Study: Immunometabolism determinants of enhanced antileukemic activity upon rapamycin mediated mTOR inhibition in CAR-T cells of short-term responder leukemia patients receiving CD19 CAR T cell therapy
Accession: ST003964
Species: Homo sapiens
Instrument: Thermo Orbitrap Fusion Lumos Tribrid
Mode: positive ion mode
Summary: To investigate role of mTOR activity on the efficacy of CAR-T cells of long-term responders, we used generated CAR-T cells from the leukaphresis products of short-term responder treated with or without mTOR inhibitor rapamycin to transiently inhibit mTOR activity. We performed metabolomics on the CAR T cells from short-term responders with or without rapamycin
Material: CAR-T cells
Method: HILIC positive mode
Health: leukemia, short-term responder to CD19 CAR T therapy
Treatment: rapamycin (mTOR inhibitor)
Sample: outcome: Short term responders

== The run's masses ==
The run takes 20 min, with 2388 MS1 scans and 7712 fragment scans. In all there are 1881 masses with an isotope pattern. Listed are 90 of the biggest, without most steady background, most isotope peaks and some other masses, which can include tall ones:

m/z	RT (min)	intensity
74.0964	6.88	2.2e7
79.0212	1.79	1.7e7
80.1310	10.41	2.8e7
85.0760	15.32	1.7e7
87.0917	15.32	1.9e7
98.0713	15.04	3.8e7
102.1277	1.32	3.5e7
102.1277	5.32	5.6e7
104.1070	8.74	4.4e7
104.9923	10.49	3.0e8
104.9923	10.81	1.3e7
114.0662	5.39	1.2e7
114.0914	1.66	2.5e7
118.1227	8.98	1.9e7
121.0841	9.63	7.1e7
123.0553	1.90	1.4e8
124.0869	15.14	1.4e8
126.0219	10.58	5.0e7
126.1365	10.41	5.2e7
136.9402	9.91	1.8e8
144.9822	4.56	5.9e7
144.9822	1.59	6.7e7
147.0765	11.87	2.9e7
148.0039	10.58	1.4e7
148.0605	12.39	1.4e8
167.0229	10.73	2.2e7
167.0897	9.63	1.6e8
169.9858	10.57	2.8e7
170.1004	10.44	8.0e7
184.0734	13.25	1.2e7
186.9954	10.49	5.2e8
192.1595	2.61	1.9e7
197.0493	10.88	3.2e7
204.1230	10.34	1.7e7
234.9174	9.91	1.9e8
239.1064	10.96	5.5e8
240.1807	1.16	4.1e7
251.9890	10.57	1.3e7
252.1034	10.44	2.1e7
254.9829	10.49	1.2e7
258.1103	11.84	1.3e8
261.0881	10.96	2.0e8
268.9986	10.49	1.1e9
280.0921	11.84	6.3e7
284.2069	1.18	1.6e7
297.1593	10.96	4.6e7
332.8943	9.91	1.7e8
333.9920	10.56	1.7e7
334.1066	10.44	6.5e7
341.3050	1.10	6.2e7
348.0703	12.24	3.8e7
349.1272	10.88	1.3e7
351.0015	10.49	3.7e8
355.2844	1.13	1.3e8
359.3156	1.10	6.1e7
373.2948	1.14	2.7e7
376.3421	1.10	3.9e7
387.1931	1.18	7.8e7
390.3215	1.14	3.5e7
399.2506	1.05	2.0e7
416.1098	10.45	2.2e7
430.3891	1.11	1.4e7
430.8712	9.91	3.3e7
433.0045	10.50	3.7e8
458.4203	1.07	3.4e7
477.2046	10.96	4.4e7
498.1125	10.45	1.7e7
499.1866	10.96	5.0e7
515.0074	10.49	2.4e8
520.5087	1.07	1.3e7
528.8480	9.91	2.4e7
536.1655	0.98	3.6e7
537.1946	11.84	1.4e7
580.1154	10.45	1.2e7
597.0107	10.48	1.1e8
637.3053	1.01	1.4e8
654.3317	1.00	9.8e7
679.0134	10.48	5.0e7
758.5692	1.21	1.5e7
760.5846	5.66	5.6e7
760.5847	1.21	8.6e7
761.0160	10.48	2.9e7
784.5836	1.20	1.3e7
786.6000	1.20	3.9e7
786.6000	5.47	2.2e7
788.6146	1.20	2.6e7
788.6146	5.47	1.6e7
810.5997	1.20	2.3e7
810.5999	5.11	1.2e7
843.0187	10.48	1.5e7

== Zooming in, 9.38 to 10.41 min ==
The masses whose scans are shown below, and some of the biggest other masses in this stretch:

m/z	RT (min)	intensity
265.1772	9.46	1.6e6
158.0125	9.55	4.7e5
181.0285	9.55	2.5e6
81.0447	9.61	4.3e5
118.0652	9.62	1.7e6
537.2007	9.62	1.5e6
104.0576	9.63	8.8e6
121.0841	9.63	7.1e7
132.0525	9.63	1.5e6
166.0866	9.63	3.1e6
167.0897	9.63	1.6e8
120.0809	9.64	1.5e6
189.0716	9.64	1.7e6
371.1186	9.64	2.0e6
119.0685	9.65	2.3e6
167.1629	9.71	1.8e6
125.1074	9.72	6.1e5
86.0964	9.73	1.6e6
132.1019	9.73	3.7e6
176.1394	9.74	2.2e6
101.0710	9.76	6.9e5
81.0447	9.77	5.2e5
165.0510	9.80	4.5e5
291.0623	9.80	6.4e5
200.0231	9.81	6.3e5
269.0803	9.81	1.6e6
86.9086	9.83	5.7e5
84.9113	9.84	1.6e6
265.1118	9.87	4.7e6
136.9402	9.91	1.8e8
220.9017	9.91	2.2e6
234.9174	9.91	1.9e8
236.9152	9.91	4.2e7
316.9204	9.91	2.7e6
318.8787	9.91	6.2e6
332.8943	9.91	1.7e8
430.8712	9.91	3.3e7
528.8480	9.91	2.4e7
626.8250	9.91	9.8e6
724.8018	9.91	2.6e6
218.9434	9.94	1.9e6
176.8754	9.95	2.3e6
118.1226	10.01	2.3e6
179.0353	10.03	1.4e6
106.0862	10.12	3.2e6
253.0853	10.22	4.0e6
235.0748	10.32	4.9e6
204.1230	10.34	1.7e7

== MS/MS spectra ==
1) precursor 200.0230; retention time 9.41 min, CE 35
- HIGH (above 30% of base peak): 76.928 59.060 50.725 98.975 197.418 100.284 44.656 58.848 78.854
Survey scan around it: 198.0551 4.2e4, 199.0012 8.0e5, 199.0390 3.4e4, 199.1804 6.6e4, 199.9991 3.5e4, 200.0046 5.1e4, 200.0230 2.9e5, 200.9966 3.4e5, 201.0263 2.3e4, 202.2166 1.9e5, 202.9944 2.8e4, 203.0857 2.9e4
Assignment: Reads as inorganic or metal-containing ion. This scan alone may not settle the call. Estimated probability 0.78.

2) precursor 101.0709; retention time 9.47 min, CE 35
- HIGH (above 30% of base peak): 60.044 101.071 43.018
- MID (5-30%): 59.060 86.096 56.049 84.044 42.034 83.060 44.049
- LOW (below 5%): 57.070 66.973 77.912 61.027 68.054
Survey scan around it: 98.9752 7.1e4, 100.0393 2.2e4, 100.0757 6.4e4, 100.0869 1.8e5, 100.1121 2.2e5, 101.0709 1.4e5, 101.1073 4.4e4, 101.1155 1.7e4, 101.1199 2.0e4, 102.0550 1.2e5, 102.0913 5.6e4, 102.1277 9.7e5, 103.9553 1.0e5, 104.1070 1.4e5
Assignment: Ion formula C4H9N2O+; adduct and structure open. Estimated probability 1.00.
Assigned peaks:
101.071 C4H9N2O+ (precursor)
84.044 C4H6NO+ (NH3 lost)
83.060 C4H7N2+ (H2O lost)
60.044 C2H6NO+ (C2H3N lost)
59.060 C2H7N2+ (C2H2O lost)
56.049 C3H6N+ (CH3NO lost)
44.049 C2H6N+ (C2H3NO lost)
43.018 C2H3O+ (C2H6N2 lost)
42.034 C2H4N+ (C2H5NO lost)

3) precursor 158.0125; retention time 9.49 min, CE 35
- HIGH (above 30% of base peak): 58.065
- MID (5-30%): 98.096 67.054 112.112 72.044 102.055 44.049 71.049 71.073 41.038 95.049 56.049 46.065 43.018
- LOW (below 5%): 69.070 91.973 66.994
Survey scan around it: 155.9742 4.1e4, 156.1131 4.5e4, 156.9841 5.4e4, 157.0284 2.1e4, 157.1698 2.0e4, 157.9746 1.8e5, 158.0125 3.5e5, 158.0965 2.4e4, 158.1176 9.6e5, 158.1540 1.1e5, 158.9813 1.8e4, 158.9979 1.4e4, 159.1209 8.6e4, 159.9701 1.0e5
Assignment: Fragments with one fitting formula: 95.049 C6H7O+, 43.018 C2H3O+, 41.038 C3H5+. The spectrum may be mixed.

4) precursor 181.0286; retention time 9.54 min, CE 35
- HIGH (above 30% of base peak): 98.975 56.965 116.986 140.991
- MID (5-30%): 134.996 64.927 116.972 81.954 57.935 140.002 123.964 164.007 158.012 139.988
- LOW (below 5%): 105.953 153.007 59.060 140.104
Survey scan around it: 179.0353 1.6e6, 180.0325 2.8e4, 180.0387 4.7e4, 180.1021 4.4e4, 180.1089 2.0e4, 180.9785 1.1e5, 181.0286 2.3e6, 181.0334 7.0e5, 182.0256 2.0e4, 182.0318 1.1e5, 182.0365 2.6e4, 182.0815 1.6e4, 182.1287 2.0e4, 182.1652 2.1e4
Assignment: Reads as inorganic or metal-containing ion. Estimated probability 0.80.

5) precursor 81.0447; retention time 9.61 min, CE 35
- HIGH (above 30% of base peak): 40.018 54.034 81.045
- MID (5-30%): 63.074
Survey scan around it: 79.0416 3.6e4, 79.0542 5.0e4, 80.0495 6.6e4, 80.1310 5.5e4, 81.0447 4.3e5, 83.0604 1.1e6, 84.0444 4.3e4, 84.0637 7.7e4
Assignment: Ion formula C4H5N2+; adduct and structure open. Estimated probability 1.00.
Assigned peaks:
81.045 C4H5N2+ (precursor)
54.034 C3H4N+ (HCN lost)
40.018 C2H2N+ (C2H3N lost)

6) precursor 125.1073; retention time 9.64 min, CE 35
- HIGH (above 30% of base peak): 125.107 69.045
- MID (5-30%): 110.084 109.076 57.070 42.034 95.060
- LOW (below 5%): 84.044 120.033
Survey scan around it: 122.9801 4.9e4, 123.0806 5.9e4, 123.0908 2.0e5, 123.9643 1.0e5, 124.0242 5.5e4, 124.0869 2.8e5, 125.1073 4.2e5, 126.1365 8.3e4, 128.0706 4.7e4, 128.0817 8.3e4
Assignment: Ion formula C7H13N2+; adduct and structure open. Estimated probability 1.00. Class: Azoles.
Assigned peaks:
125.107 C7H13N2+ (precursor)
109.076 C6H9N2+ (CH4 lost)
95.060 C5H7N2+ (C2H6 lost)
69.045 C3H5N2+ (C4H8 lost)
57.070 C4H9+ (C3H4N2 lost)
42.034 C2H4N+ (C5H9N lost)

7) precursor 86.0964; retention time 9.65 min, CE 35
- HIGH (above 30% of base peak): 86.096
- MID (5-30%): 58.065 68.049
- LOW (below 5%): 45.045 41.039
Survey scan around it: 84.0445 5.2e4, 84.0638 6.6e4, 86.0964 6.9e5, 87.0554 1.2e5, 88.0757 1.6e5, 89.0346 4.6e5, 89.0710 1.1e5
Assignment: Ion formula C5H12N+; adduct and structure open. Estimated probability 1.00.
Assigned peaks:
86.096 C5H12N+ (precursor)
58.065 C3H8N+ (C2H4 lost)
41.039 C3H5+ (C2H7N lost)

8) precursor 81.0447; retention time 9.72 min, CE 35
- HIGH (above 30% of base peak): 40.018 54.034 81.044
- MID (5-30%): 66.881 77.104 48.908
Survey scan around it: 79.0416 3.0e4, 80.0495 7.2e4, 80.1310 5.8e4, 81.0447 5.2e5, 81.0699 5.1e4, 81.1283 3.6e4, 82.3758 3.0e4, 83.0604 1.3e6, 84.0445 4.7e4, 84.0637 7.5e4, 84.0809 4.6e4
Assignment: Ion formula C4H5N2+; adduct and structure open. Estimated probability 1.00.
Assigned peaks:
81.044 C4H5N2+ (precursor)
54.034 C3H4N+ (HCN lost)
40.018 C2H2N+ (C2H3N lost)

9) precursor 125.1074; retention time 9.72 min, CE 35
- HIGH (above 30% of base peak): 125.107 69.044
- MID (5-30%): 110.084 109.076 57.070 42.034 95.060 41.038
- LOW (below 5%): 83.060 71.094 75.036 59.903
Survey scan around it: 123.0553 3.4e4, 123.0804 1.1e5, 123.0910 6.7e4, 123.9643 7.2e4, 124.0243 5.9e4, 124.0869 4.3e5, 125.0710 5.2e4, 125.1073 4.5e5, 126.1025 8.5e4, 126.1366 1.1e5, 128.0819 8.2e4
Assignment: Ion formula C7H13N2+; adduct and structure open. Estimated probability 1.00.
Assigned peaks:
125.107 C7H13N2+ (precursor)
109.076 C6H9N2+ (CH4 lost)
95.060 C5H7N2+ (C2H6 lost)
83.060 C4H7N2+ (C3H6 lost)
69.044 C3H5N2+ (C4H8 lost)
57.070 C4H9+ (C3H4N2 lost)
42.034 C2H4N+ (C5H9N lost)
41.038 C3H5+ (C4H8N2 lost)

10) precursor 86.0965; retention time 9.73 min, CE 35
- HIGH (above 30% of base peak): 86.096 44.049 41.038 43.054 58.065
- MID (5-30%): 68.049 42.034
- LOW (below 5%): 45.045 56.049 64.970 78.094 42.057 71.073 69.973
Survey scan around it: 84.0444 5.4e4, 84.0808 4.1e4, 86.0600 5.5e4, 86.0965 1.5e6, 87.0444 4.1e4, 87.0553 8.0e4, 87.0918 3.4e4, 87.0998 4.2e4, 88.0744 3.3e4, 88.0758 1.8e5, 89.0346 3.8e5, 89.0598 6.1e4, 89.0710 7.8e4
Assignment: Ion formula C5H12N+; adduct and structure open. Possibly formed in the source. Estimated probability 1.00.
Assigned peaks:
86.096 C5H12N+ (precursor)
58.065 C3H8N+ (C2H4 lost)
44.049 C2H6N+ (C3H6 lost)
43.054 C3H7+ (C2H5N lost)
42.034 C2H4N+ (C3H8 lost)
41.038 C3H5+ (C2H7N lost)

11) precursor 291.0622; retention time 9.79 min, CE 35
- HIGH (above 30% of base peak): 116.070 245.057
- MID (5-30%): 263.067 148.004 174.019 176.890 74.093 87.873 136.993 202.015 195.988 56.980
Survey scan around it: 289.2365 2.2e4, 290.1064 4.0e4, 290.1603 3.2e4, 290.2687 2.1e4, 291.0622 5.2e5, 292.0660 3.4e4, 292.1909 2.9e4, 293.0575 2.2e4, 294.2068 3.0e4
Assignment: Ion C8H16N2NaO6S+, likely [M+Na]+ of C8H16N2O6S; structure open. This ion alone may not settle the call. Estimated probability 0.87.
Assigned peaks:
263.067 C7H16N2NaO5S+ (CO lost)
245.057 C7H14N2NaO4S+ (CH2O2 lost)
202.015 C5H9NNaO4S+ (C3H7NO2 lost)
195.988 C2H7NNaO6S+ (C6H9N lost)
174.019 C4H9NNaO3S+
116.070 C5H10NO2+
56.980 C2HS+

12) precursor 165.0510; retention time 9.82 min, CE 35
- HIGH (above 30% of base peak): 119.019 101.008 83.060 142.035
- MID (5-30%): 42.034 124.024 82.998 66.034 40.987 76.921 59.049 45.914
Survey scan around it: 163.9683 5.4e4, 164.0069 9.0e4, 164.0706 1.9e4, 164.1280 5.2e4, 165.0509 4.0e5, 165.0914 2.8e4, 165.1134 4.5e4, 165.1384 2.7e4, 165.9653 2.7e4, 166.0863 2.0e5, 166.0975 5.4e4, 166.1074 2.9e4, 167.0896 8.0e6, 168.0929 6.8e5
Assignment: Reads as magnesium adduct ion (MgC6H9N2O2+). Estimated probability 0.65.

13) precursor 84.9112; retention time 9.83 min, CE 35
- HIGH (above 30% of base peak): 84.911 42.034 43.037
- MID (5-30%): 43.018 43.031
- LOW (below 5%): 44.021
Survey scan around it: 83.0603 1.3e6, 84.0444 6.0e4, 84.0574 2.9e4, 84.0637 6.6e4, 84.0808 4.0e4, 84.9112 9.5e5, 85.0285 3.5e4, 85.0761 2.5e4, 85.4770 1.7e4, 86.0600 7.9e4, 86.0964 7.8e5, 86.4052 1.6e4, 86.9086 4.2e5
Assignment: No annotation.

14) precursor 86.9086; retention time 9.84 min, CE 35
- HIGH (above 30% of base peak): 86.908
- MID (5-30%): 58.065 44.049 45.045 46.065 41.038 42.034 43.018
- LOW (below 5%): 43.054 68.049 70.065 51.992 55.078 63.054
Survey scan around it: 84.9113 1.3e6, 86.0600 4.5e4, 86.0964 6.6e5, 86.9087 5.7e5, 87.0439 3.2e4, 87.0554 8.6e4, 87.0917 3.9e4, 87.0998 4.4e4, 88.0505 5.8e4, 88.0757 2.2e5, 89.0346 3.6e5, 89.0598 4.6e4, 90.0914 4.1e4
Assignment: No confident match or formula.

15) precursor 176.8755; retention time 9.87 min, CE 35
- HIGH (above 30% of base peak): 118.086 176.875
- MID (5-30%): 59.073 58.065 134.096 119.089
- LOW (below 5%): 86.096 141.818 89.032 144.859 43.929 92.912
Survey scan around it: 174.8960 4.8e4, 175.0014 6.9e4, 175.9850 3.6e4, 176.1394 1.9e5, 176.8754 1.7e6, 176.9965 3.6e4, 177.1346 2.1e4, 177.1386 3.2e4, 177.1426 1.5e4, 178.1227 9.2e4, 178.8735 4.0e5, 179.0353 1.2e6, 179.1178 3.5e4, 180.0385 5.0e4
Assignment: No annotation.

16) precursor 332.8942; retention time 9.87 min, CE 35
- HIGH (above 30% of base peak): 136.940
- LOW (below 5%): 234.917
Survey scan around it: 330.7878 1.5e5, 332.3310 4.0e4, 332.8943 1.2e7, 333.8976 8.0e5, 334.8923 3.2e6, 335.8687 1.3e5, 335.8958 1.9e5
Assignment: Reads as inorganic or metal-containing ion. This scan alone may not settle the call. Estimated probability 0.78.

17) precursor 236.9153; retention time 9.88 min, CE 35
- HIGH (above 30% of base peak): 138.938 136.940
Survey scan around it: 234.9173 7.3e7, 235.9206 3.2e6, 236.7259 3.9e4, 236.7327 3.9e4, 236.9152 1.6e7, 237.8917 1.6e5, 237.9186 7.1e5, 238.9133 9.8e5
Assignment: Reads as inorganic or metal-containing ion. Estimated probability 0.65.

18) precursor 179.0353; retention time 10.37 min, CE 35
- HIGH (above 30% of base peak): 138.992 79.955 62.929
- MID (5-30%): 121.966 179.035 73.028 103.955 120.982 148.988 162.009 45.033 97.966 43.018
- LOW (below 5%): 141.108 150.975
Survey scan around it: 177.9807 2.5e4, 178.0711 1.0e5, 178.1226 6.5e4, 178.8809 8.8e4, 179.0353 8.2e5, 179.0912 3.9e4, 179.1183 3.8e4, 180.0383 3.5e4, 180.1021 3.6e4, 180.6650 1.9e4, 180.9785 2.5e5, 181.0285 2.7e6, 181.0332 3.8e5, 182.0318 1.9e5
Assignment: Precursor loses NH3 to 162.009. Fragments with one fitting formula: 73.028 C3H5O2+, 45.033 C2H5O+, 43.018 C2H3O+.

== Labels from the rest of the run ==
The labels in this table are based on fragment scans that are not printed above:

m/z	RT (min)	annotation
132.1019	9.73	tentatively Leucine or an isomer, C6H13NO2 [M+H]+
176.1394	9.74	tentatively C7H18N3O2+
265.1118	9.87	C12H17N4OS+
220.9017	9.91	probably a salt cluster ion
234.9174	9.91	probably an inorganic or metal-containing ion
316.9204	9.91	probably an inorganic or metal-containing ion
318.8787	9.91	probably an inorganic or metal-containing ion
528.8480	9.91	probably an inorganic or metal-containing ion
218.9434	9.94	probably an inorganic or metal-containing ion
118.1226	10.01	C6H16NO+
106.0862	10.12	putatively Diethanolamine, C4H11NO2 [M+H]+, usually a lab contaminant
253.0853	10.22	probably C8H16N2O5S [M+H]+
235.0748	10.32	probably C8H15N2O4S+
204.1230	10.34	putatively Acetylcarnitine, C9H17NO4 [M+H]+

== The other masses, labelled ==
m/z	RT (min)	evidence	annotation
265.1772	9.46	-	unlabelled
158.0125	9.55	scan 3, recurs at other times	unlabelled (perhaps background, or a peak's tail)
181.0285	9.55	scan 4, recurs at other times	probably an inorganic or metal-containing ion (perhaps background, or a peak's tail)
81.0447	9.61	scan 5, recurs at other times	C4H5N2+ (perhaps background, or a peak's tail)
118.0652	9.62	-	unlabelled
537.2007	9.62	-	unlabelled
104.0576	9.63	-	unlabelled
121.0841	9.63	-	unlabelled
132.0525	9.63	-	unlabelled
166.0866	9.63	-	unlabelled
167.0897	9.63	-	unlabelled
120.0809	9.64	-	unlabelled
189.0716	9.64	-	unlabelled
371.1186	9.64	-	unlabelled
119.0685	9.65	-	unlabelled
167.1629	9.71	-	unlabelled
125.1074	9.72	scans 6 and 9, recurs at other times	C7H13N2+ (perhaps background, or a peak's tail)
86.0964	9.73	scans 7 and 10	C5H12N+
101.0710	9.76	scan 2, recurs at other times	C4H9N2O+ (perhaps background, or a peak's tail)
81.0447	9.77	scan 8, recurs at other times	C4H5N2+ (perhaps background, or a peak's tail)
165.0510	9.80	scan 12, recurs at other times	probably a magnesium adduct ion (perhaps background, or a peak's tail)
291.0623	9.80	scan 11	probably C8H16N2O6S [M+Na]+
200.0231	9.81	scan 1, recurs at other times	probably an inorganic or metal-containing ion (perhaps background, or a peak's tail)
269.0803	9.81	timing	probably [M+H]+ of the molecule that gives 291.0623 (C8H16N2O6S)
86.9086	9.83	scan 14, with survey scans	probably an isotope peak of 84.9113
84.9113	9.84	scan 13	unlabelled
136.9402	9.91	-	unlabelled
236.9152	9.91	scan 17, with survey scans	probably an isotope peak of 234.9174
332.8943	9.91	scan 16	probably an inorganic or metal-containing ion
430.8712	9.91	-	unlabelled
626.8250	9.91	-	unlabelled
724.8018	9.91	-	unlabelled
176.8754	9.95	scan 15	unlabelled
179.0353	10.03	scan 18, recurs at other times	unlabelled (perhaps background, or a peak's tail)

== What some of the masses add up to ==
- At 9.80 min, 2 masses probably come from one molecule, C8H16N2O6S: 291.0623 [M+Na]+ and 269.0803 [M+H]+.